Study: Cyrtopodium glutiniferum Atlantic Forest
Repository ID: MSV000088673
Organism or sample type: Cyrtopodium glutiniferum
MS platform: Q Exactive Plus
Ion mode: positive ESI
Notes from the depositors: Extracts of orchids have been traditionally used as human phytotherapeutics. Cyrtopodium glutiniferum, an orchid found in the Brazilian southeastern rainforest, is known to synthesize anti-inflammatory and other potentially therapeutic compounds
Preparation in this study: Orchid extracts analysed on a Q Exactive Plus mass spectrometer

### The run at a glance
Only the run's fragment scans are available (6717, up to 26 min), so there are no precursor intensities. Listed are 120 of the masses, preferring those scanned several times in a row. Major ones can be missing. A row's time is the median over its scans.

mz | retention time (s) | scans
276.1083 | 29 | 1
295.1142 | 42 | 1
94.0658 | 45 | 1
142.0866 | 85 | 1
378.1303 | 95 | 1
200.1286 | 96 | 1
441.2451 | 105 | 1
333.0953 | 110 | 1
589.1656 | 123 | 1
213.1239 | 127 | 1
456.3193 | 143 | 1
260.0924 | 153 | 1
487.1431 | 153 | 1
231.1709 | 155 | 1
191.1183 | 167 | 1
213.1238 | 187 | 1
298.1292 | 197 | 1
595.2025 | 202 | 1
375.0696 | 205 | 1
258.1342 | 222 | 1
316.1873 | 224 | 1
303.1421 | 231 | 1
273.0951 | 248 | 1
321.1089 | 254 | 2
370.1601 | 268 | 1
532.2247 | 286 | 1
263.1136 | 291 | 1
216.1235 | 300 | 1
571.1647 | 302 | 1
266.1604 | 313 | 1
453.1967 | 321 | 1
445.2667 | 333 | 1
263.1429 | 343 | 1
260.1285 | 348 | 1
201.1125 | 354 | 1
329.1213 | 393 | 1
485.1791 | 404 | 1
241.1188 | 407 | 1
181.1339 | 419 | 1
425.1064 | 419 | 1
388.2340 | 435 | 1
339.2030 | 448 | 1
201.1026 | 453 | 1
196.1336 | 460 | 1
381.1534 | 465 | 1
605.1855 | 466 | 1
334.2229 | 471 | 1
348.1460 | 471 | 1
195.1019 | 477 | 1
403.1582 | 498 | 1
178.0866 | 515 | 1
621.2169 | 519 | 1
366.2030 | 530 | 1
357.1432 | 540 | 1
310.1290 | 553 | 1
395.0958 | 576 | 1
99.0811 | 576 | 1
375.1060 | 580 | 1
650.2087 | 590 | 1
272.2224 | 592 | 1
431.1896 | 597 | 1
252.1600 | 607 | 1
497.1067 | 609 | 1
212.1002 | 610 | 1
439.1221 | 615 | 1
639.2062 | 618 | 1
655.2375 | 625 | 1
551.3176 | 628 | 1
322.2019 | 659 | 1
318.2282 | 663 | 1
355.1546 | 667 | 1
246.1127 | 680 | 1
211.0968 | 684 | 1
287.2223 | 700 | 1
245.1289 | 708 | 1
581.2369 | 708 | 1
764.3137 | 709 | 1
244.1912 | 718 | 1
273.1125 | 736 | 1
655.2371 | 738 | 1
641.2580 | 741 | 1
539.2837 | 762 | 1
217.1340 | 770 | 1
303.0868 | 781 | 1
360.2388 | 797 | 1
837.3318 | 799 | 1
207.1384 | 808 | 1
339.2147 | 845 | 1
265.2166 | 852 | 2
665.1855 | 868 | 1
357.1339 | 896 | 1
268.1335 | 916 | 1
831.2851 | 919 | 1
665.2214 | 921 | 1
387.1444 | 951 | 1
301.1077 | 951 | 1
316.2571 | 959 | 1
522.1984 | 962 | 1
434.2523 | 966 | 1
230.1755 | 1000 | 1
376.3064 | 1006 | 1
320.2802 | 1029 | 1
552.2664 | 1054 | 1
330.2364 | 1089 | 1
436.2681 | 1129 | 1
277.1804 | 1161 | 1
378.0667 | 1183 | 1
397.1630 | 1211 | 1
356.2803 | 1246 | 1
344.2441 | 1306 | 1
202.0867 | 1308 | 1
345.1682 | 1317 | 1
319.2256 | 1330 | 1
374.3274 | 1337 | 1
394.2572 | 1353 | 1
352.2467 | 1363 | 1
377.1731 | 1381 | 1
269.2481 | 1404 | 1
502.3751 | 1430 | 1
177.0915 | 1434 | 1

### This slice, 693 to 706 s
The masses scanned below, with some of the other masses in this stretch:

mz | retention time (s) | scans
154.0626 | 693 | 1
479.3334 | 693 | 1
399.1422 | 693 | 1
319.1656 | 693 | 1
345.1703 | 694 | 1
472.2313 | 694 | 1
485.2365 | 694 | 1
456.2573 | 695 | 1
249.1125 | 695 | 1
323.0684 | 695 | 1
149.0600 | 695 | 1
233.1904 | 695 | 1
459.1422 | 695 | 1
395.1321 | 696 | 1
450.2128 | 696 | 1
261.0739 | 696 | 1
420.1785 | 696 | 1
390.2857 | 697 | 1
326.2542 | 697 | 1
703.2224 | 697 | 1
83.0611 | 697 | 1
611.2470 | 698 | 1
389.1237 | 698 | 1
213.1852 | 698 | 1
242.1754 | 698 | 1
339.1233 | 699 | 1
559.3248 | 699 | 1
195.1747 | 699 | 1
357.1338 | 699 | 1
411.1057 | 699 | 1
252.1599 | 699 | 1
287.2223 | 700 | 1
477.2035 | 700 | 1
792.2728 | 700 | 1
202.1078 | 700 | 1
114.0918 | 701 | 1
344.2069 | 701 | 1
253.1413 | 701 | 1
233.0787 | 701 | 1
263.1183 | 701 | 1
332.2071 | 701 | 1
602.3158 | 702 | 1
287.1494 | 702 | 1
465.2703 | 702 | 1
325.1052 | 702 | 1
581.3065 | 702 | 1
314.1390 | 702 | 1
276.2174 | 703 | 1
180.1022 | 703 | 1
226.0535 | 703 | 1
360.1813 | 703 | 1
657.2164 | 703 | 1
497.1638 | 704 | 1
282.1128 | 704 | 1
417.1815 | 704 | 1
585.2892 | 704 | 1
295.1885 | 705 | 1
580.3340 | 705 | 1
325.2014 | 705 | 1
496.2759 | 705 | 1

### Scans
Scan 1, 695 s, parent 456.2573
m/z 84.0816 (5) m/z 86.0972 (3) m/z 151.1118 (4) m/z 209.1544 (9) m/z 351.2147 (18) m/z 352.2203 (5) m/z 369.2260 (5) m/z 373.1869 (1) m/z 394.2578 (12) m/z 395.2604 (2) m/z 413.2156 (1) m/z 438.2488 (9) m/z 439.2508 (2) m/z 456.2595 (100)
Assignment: Likely formula C21H39NO8 ([M+Na]+, ion C21H39NNaO8+). (p = 0.95).
Assigned peaks:
84.0816 = C5H10N+
86.0972 = C5H12N+
151.1118 = C10H15O+
209.1544 = C13H21O2+
369.2260 = C18H34NaO6+ (C3H5NO2 lost)
373.1869 = C18H29O8+
394.2578 = C20H37NNaO5+ (CH2O3 lost)
438.2488 = C21H37NNaO7+ (H2O lost)
456.2595 = C21H39NNaO8+ precursor

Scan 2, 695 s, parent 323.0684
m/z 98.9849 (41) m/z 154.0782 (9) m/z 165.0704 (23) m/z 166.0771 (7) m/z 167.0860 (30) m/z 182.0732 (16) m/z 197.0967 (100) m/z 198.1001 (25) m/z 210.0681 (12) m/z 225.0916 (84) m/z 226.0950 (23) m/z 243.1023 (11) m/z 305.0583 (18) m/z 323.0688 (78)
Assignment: Ion formula probably C15H16O6P+. (p = 0.79).
Assigned peaks:
98.9849 = H4O4P+
165.0704 = C13H9+
167.0860 = C13H11+
182.0732 = C13H10O+•
197.0967 = C14H13O+
210.0681 = C14H10O2+•
225.0916 = C15H13O2+ (H3PO4 lost)
243.1023 = C15H15O3+ (HPO3 lost)
305.0583 = C15H14O5P+ (H2O lost)
323.0688 = C15H16O6P+ precursor

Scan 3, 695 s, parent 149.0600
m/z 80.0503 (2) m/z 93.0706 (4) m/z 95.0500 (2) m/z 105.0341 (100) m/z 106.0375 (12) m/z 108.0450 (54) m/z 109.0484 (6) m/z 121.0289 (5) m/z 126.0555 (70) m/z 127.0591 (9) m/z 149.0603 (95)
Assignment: Composition C9H9O2+; not identified further.

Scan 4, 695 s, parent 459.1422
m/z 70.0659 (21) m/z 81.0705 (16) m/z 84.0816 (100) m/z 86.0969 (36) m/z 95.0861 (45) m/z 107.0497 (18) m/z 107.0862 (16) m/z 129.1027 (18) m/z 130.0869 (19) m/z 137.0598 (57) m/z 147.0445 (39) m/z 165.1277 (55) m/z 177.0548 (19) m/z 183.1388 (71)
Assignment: Low-mass fragments fit 130.0869 C6H12NO2+, 129.1027 C6H13N2O+, 107.0862 C8H11+, 107.0497 C7H7O+, 95.0861 C7H11+, 86.0969 C5H12N+, 84.0816 C5H10N+, 81.0705 C6H9+, 70.0659 C4H8N+.

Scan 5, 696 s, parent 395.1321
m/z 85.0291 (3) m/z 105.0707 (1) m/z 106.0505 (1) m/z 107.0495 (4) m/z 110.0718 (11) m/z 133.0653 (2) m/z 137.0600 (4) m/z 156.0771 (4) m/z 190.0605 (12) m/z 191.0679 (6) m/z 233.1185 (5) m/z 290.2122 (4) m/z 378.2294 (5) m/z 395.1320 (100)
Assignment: Ion formula probably C17H24NaO9+. This ion alone may not settle the call. (p = 0.67).
Assigned peaks:
85.0291 = C4H5O2+
105.0707 = C8H9+
107.0495 = C7H7O+
133.0653 = C9H9O+
137.0600 = C8H9O2+
190.0605 = C9H11NaO3+•
233.1185 = C14H17O3+
395.1320 = C17H24NaO9+ precursor

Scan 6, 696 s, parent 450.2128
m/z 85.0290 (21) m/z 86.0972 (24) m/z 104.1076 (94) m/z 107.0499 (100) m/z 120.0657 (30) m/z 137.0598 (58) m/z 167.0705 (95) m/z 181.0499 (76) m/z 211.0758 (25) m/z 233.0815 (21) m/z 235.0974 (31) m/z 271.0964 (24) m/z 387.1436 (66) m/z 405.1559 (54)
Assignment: Ion formula probably C23H32NO8+. (p = 0.79).
Assigned peaks:
85.0290 = C4H5O2+
107.0499 = C7H7O+
137.0598 = C8H9O2+
167.0705 = C9H11O3+
181.0499 = C9H9O4+
211.0758 = C14H11O2+
233.0815 = C13H13O4+
235.0974 = C13H15O4+
405.1559 = C21H25O8+ (C2H7N lost)

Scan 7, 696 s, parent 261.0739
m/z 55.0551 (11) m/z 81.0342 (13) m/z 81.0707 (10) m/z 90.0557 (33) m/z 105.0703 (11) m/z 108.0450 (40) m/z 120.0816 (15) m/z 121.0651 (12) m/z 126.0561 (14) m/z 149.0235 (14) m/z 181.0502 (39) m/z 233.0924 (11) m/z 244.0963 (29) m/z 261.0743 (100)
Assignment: Low-mass fragments fit 126.0561 C6H8NO2+, 121.0651 C8H9O+, 108.0450 C6H6NO+, 105.0703 C8H9+, 90.0557 C3H8NO2+, 81.0707 C6H9+, 81.0342 C5H5O+.

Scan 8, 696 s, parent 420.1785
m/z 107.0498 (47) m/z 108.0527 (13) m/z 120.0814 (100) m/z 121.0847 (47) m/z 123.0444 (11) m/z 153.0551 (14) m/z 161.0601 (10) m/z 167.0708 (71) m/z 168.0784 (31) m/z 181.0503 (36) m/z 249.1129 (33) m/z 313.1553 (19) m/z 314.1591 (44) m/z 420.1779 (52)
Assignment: Low-mass fragments fit 153.0551 C8H9O3+, 123.0444 C7H7O2+, 120.0814 C8H10N+, 107.0498 C7H7O+.

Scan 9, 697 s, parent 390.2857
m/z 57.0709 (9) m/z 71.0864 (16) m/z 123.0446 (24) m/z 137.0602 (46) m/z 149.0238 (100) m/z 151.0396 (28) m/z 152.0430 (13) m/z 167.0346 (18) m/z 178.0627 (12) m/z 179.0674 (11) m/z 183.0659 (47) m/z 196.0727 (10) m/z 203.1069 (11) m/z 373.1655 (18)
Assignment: Ion formula probably C20H40NO6+. This spectrum alone may not be enough to confirm it. (p = 0.54).
Assigned peaks:
57.0709 = C4H9+
71.0864 = C5H11+
123.0446 = C7H7O2+
137.0602 = C8H9O2+
149.0238 = C8H5O3+
151.0396 = C8H7O3+
167.0346 = C8H7O4+
178.0627 = C10H10O3+•
183.0659 = C9H11O4+
203.1069 = C13H15O2+

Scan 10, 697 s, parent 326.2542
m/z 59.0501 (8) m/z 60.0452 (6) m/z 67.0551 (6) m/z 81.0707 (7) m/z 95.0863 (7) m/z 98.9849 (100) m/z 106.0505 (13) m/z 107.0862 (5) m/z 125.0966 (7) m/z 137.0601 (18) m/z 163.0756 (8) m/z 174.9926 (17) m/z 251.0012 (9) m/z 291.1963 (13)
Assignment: Ion formula probably C15H36NO6+. This ion alone may not settle the call. Some main peaks are unassigned, so the spectrum may be mixed.

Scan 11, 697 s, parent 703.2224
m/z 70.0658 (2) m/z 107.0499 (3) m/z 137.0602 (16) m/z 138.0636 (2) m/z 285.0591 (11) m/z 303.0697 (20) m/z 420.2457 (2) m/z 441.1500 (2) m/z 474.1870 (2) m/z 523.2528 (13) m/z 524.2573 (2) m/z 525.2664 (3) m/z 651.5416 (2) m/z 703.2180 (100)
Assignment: Low-mass fragments fit 107.0499 C7H7O+, 70.0658 C4H8N+.

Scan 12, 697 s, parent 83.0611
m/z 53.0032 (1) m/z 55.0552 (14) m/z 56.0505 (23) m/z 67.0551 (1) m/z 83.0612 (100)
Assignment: Ion formula probably C4H7N2+. (p = 0.83).
Assigned peaks:
56.0505 = C3H6N+ (HCN lost)
83.0612 = C4H7N2+ precursor
Candidates for C4H6N2 [M+H]+, with the chance of each:
0.09 Fomepizole, Cc1cn[nH]c1
0.07 4-methylimidazole, Cc1cnc[nH]1
0.05 1-Methylimidazole, Cn1ccnc1
0.04 2-Methylimidazole, Cc1ncc[nH]1
0.75 other

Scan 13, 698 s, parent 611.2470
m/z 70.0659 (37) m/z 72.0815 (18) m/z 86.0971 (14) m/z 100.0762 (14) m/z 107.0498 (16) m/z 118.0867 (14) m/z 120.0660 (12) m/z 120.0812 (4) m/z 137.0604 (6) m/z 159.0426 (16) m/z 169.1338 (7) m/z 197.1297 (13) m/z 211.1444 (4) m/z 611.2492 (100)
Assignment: Low-mass fragments fit 137.0604 C8H9O2+, 120.0812 C8H10N+, 120.0660 C4H10NO3+, 118.0867 C5H12NO2+, 107.0498 C7H7O+, 100.0762 C5H10NO+, 86.0971 C5H12N+, 72.0815 C4H10N+, 70.0659 C4H8N+.

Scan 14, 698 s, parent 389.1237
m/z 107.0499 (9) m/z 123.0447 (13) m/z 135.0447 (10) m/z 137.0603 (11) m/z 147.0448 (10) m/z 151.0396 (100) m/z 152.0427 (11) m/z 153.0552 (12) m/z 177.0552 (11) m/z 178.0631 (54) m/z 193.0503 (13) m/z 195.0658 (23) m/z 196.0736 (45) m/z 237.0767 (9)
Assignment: Likely formula C20H20O8 ([M+H]+, ion C20H21O8+). (p = 0.82).
Assigned peaks:
107.0499 = C7H7O+
123.0447 = C7H7O2+
135.0447 = C8H7O2+
137.0603 = C8H9O2+
147.0448 = C9H7O2+
151.0396 = C8H7O3+
153.0552 = C8H9O3+
177.0552 = C10H9O3+
178.0631 = C10H10O3+•
193.0503 = C10H9O4+
195.0658 = C10H11O4+
196.0736 = C10H12O4+•
237.0767 = C12H13O5+
Candidates for C20H20O8 [M+H]+, with the chance of each:
0.27 COc1cc(C2Oc3cc(C=CC=O)cc(OC)c3OC2CO)cc(O)c1O
0.73 other

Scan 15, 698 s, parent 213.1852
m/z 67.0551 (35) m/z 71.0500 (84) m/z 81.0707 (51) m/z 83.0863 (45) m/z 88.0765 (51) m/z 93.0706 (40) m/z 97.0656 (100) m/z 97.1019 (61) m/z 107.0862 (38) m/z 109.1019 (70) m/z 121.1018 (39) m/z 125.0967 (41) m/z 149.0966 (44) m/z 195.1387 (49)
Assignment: Likely formula C13H24O2 ([M+H]+, ion C13H25O2+). (p = 0.97).
Assigned peaks:
67.0551 = C5H7+
71.0500 = C4H7O+
81.0707 = C6H9+
83.0863 = C6H11+
93.0706 = C7H9+
97.0656 = C6H9O+
97.1019 = C7H13+
107.0862 = C8H11+
109.1019 = C8H13+
125.0967 = C8H13O+ (C5H12O lost)

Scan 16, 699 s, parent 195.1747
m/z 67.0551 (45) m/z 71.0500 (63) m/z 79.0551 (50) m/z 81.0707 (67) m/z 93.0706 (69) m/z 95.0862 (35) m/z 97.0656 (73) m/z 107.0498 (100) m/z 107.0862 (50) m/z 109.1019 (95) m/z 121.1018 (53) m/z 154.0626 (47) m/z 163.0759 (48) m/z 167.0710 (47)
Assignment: Appears at about the same time as scan 15, and together they fit one molecule, C13H24O2, as [M+H]+ there and [M+H-H2O]+ here. The ion is then C13H23O+.
Assigned peaks:
67.0551 = C5H7+
71.0500 = C4H7O+
79.0551 = C6H7+
81.0707 = C6H9+
93.0706 = C7H9+
95.0862 = C7H11+
97.0656 = C6H9O+ (C7H14 lost)
107.0862 = C8H11+ (C5H12O lost)
109.1019 = C8H13+ (C5H10O lost)
121.1018 = C9H13+ (C4H10O lost)

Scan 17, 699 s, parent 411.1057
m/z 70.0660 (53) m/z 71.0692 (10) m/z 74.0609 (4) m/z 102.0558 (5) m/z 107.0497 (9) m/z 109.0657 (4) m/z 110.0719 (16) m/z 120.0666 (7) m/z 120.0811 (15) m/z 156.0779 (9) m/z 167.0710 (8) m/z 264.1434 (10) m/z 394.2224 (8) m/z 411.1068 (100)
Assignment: Comes out with scan 14, and the two masses fit one molecule, C20H20O8, as [M+H]+ there and [M+Na]+ here. Going by this scan only: Low-mass fragments fit 156.0779 C6H10N3O2+, 120.0811 C8H10N+, 120.0666 C4H10NO3+, 110.0719 C5H8N3+, 109.0657 C7H9O+, 107.0497 C7H7O+, 102.0558 C4H8NO2+, 74.0609 C3H8NO+, 70.0660 C4H8N+. Formula candidates: C18H15N6O6+ 0.23.

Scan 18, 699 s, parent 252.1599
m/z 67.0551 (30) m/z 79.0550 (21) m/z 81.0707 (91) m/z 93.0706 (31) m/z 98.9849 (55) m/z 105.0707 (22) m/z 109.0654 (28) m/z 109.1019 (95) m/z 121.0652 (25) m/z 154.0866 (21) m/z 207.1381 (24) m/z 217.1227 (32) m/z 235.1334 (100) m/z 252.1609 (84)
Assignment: Composition C14H22NO3+; not identified further. (p = 0.99).
Assigned peaks:
67.0551 = C5H7+
79.0550 = C6H7+
81.0707 = C6H9+
93.0706 = C7H9+
105.0707 = C8H9+
109.0654 = C7H9O+
109.1019 = C8H13+
121.0652 = C8H9O+
154.0866 = C8H12NO2+ (C6H10O lost)
217.1227 = C14H17O2+ (H2O + NH3 lost)
235.1334 = C14H19O3+ (NH3 lost)
252.1609 = C14H22NO3+ precursor

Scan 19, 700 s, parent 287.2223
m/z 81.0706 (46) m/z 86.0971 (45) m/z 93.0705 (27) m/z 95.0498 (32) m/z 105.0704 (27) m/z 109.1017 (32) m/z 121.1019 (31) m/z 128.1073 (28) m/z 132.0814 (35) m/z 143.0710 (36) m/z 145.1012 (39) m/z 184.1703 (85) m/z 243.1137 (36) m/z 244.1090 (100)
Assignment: Low-mass fragments fit 143.0710 C7H11O3+, 132.0814 C9H10N+, 109.1017 C8H13+, 86.0971 C5H12N+, 81.0706 C6H9+.

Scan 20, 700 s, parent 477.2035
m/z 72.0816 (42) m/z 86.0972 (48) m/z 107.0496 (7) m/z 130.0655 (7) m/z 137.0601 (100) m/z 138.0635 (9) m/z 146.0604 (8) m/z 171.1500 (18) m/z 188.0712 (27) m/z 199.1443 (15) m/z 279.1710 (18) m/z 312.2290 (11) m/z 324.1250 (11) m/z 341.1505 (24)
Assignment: Low-mass fragments fit 171.1500 C9H19N2O+, 146.0604 C9H8NO+, 130.0655 C9H8N+, 107.0496 C7H7O+, 86.0972 C5H12N+, 72.0816 C4H10N+.

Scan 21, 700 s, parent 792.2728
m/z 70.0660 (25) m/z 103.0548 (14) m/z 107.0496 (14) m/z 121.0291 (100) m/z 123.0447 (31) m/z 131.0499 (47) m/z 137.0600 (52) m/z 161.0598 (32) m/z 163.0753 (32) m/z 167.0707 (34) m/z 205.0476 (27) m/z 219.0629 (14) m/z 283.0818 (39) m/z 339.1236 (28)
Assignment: Composition C37H46NO18+; not identified further. A better scan would help confirm this. (p = 0.96).
Assigned peaks:
103.0548 = C8H7+
107.0496 = C7H7O+
121.0291 = C7H5O2+
123.0447 = C7H7O2+
131.0499 = C9H7O+
137.0600 = C8H9O2+
161.0598 = C10H9O2+
163.0753 = C10H11O2+
167.0707 = C9H11O3+

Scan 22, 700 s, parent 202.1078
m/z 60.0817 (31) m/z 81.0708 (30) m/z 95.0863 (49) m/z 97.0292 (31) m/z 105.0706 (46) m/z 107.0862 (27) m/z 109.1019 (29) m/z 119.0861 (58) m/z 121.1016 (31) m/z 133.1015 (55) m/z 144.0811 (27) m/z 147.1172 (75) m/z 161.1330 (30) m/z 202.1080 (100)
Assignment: Ion formula probably C9H16NO4+. This spectrum alone may not be enough to confirm it.

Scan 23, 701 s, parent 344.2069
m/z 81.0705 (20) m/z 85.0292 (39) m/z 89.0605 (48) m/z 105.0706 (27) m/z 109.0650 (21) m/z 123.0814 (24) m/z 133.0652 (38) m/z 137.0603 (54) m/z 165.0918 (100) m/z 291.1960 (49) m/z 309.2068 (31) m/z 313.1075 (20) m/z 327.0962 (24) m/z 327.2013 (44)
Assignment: Ion formula probably C17H30NO6+. A better scan would help confirm this. (p = 0.63).
Assigned peaks:
81.0705 = C6H9+
85.0292 = C4H5O2+
89.0605 = C4H9O2+
105.0706 = C8H9+
109.0650 = C7H9O+
123.0814 = C8H11O+
133.0652 = C9H9O+
137.0603 = C8H9O2+
165.0918 = C10H13O2+

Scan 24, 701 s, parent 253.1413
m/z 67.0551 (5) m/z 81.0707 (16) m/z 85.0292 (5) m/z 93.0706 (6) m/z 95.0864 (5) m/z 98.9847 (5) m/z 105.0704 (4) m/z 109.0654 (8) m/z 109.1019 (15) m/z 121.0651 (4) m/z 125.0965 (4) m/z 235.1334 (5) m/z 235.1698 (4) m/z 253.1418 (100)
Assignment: Ion formula probably C12H22NaO4+. This spectrum alone may not be enough to confirm it. (p = 0.79).
Assigned peaks:
67.0551 = C5H7+
81.0707 = C6H9+
85.0292 = C4H5O2+
93.0706 = C7H9+
95.0864 = C7H11+
105.0704 = C8H9+
109.0654 = C7H9O+
109.1019 = C8H13+
121.0651 = C8H9O+
125.0965 = C8H13O+
253.1418 = C12H22NaO4+ precursor

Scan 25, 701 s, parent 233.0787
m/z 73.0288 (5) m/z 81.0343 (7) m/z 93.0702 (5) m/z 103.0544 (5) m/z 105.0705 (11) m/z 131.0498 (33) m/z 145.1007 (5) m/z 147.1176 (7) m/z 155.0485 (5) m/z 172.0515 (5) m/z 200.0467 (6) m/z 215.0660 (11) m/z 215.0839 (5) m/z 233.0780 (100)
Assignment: Low-mass fragments fit 105.0705 C8H9+, 103.0544 C8H7+, 93.0702 C7H9+, 81.0343 C5H5O+, 73.0288 C3H5O2+.

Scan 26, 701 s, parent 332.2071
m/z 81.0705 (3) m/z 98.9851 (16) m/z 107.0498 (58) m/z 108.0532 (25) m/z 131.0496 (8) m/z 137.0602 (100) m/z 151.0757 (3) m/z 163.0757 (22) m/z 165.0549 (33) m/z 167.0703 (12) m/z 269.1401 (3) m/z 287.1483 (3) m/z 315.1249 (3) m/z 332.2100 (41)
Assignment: Ion formula probably C16H30NO6+. This ion alone may not settle the call. (p = 0.55).
Assigned peaks:
107.0498 = C7H7O+
131.0496 = C9H7O+
137.0602 = C8H9O2+
163.0757 = C10H11O2+
165.0549 = C9H9O3+
167.0703 = C9H11O3+
332.2100 = C16H30NO6+ precursor

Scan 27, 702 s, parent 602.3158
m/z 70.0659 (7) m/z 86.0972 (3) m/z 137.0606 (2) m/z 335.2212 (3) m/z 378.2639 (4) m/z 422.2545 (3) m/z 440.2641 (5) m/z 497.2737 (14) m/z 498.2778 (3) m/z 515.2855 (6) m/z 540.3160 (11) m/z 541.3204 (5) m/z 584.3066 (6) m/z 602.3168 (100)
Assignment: Composition C27H49NNaO12+; not identified further. This ion alone may not settle the call. (p = 0.93).
Assigned peaks:
70.0659 = C4H8N+
86.0972 = C5H12N+
137.0606 = C8H9O2+
335.2212 = C18H32NaO4+
378.2639 = C20H37NNaO4+
422.2545 = C21H37NNaO6+
440.2641 = C21H39NNaO7+
497.2737 = C24H42NaO9+
515.2855 = C24H44NaO10+ (C3H5NO2 lost)
540.3160 = C26H47NNaO9+ (CH2O3 lost)
584.3066 = C27H47NNaO11+ (H2O lost)
602.3168 = C27H49NNaO12+ precursor

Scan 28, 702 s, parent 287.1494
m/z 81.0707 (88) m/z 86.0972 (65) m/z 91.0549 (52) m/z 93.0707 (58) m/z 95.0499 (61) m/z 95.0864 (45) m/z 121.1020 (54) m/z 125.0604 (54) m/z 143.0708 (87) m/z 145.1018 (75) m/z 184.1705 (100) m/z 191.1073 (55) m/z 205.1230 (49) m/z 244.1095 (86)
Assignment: Low-mass fragments fit 143.0708 C7H11O3+, 125.0604 C7H9O2+, 121.1020 C9H13+, 95.0864 C7H11+, 95.0499 C6H7O+, 93.0707 C7H9+, 91.0549 C7H7+, 86.0972 C5H12N+, 81.0707 C6H9+.

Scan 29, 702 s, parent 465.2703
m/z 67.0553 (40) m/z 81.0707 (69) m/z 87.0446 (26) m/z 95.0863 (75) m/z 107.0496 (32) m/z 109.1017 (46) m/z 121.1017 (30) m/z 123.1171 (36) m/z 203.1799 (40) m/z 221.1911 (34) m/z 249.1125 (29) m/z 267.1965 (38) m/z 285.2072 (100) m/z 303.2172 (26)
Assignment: Likely formula C22H40O10 ([M+H]+, ion C22H41O10+). (p = 0.88).
Assigned peaks:
67.0553 = C5H7+
81.0707 = C6H9+
87.0446 = C4H7O2+
95.0863 = C7H11+
107.0496 = C7H7O+
109.1017 = C8H13+
121.1017 = C9H13+
123.1171 = C9H15+
203.1799 = C15H23+
221.1911 = C15H25O+
267.1965 = C16H27O3+
285.2072 = C16H29O4+

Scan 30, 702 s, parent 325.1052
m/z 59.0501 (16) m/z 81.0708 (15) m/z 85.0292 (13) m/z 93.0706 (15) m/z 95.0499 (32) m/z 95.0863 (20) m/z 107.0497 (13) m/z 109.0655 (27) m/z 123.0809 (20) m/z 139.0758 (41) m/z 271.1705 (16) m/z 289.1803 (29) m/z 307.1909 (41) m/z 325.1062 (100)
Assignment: Likely formula C17H18O5 ([M+Na]+, ion C17H18NaO5+). (p = 0.78).
Assigned peaks:
59.0501 = C3H7O+
81.0708 = C6H9+
85.0292 = C4H5O2+
93.0706 = C7H9+
95.0499 = C6H7O+
95.0863 = C7H11+
107.0497 = C7H7O+
109.0655 = C7H9O+
123.0809 = C8H11O+
139.0758 = C8H11O2+
325.1062 = C17H18NaO5+ precursor

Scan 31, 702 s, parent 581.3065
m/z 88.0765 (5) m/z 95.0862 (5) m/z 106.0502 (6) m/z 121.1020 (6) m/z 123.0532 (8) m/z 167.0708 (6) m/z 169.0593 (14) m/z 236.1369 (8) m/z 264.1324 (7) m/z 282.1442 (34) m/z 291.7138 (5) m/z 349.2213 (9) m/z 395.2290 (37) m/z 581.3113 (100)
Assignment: Likely formula C28H42N6O6 ([M+Na]+, ion C28H42N6NaO6+). This ion alone may not settle the call. (p = 0.91).
Assigned peaks:
88.0765 = C4H10NO+
95.0862 = C7H11+
106.0502 = C3H8NO3+
121.1020 = C9H13+
123.0532 = C4H8N2NaO+
167.0708 = C9H11O3+
169.0593 = C5H10N2NaO3+
236.1369 = C7H18N5O4+
264.1324 = C8H18N5O5+
282.1442 = C11H21N3NaO4+
349.2213 = C13H29N6O5+
395.2290 = C17H32N4NaO5+
581.3113 = C28H42N6NaO6+ precursor

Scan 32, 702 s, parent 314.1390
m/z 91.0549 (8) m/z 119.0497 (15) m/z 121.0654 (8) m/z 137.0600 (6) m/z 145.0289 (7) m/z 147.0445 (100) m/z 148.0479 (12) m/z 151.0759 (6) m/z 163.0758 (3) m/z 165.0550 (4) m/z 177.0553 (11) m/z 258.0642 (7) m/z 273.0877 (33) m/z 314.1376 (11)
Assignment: Composition C18H20NO4+; not identified further. (p = 0.99).
Assigned peaks:
91.0549 = C7H7+
119.0497 = C8H7O+
121.0654 = C8H9O+
137.0600 = C8H9O2+
145.0289 = C9H5O2+
147.0445 = C9H7O2+
151.0759 = C9H11O2+
165.0550 = C9H9O3+
177.0553 = C10H9O3+
314.1376 = C18H20NO4+ precursor

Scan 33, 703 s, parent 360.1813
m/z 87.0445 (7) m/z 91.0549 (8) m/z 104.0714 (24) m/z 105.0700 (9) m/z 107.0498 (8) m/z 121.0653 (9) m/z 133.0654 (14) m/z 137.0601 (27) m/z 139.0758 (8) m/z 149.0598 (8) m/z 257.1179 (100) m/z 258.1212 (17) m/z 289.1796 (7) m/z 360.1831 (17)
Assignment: Composition C20H26NO5+; not identified further. (p = 0.94).
Assigned peaks:
87.0445 = C4H7O2+
91.0549 = C7H7+
104.0714 = C4H10NO2+
105.0700 = C8H9+
107.0498 = C7H7O+
121.0653 = C8H9O+
133.0654 = C9H9O+
137.0601 = C8H9O2+
139.0758 = C8H11O2+
149.0598 = C9H9O2+
257.1179 = C16H17O3+
360.1831 = C20H26NO5+ precursor

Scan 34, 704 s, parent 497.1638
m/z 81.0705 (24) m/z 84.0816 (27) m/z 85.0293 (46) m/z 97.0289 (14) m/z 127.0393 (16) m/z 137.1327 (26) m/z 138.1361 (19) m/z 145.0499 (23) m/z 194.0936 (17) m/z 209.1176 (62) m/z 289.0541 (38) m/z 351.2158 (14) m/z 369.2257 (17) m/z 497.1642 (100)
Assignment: Low-mass fragments fit 127.0393 C6H7O3+, 97.0289 C5H5O2+, 85.0293 C4H5O2+, 84.0816 C5H10N+, 81.0705 C6H9+.

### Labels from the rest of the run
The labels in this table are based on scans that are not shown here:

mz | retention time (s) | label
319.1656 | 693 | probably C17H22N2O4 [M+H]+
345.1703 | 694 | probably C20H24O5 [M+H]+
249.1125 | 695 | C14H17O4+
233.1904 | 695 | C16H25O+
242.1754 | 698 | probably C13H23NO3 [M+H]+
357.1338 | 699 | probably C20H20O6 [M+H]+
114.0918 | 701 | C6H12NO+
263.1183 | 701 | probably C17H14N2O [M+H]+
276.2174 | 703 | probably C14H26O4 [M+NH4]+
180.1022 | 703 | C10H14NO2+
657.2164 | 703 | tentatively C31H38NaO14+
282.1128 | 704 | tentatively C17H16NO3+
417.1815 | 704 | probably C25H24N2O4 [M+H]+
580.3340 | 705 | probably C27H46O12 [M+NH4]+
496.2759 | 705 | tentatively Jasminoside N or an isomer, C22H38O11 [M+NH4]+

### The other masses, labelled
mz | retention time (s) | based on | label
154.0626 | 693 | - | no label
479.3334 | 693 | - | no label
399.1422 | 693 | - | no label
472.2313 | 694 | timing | probably [M+K]+ of the molecule that gives 456.2573 (C21H39NO8)
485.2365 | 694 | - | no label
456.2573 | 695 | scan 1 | probably C21H39NO8 [M+Na]+
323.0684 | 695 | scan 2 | tentatively C15H16O6P+
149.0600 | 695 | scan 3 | probably C9H9O2+
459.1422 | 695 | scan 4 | no label
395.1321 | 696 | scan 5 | tentatively C17H24NaO9+
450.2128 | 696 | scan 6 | tentatively C23H32NO8+
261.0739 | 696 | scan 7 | no label
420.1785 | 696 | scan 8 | no label
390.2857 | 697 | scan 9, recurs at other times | tentatively C20H40NO6+ (perhaps background, or a peak's tail)
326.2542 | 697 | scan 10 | tentatively C15H36NO6+ (the spectrum may be mixed)
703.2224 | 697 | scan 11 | no label
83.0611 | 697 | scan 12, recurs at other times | tentatively C4H7N2+ (perhaps background, or a peak's tail)
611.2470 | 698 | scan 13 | no label
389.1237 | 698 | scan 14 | probably C20H20O8 [M+H]+
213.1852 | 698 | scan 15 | probably C13H24O2 [M+H]+
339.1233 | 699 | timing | probably [M+H-H2O]+ of the molecule that gives 357.1338 (C20H20O6)
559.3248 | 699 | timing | probably [M+H]+ of the molecule that gives 581.3065 (C28H42N6O6)
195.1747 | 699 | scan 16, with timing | probably [M+H-H2O]+ of the molecule that gives 213.1852 (C13H24O2)
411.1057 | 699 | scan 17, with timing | probably [M+Na]+ of the molecule that gives 389.1237 (C20H20O8)
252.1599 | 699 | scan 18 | C14H22NO3+
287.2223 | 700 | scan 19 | no label
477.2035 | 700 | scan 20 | no label
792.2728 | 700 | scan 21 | probably C37H46NO18+
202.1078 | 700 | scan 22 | tentatively C9H16NO4+
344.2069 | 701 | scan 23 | tentatively C17H30NO6+
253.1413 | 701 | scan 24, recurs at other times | tentatively C12H22NaO4+ (perhaps background, or a peak's tail)
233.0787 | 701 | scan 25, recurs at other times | no label (perhaps background, or a peak's tail)
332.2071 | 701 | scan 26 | tentatively C16H30NO6+
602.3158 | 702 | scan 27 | probably C27H49NNaO12+
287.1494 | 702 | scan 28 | no label
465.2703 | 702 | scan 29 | probably C22H40O10 [M+H]+
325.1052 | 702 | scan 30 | probably C17H18O5 [M+Na]+
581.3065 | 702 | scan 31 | probably C28H42N6O6 [M+Na]+
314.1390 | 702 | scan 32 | C18H20NO4+
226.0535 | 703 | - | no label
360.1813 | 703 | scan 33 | C20H26NO5+
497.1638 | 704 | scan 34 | no label
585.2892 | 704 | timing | probably [M+Na]+ of the molecule that gives 580.3340 (C27H46O12)
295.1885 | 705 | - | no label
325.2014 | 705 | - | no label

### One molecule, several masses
- At 695 s, 2 masses probably come from one molecule, C21H39NO8: 456.2573 [M+Na]+ and 472.2313 [M+K]+.
- At 698 s, 2 masses probably come from one molecule, C20H20O8: 389.1237 [M+H]+ and 411.1057 [M+Na]+.
- At 698 s, 2 masses probably come from one molecule, C13H24O2: 213.1852 [M+H]+ and 195.1747 [M+H-H2O]+.
- At 699 s, 2 masses probably come from one molecule, C20H20O6: 357.1338 [M+H]+ and 339.1233 [M+H-H2O]+.
- At 702 s, 2 masses probably come from one molecule, C28H42N6O6: 581.3065 [M+Na]+ and 559.3248 [M+H]+.
- At 705 s, 2 masses probably come from one molecule, C27H46O12: 580.3340 [M+NH4]+ and 585.2892 [M+Na]+.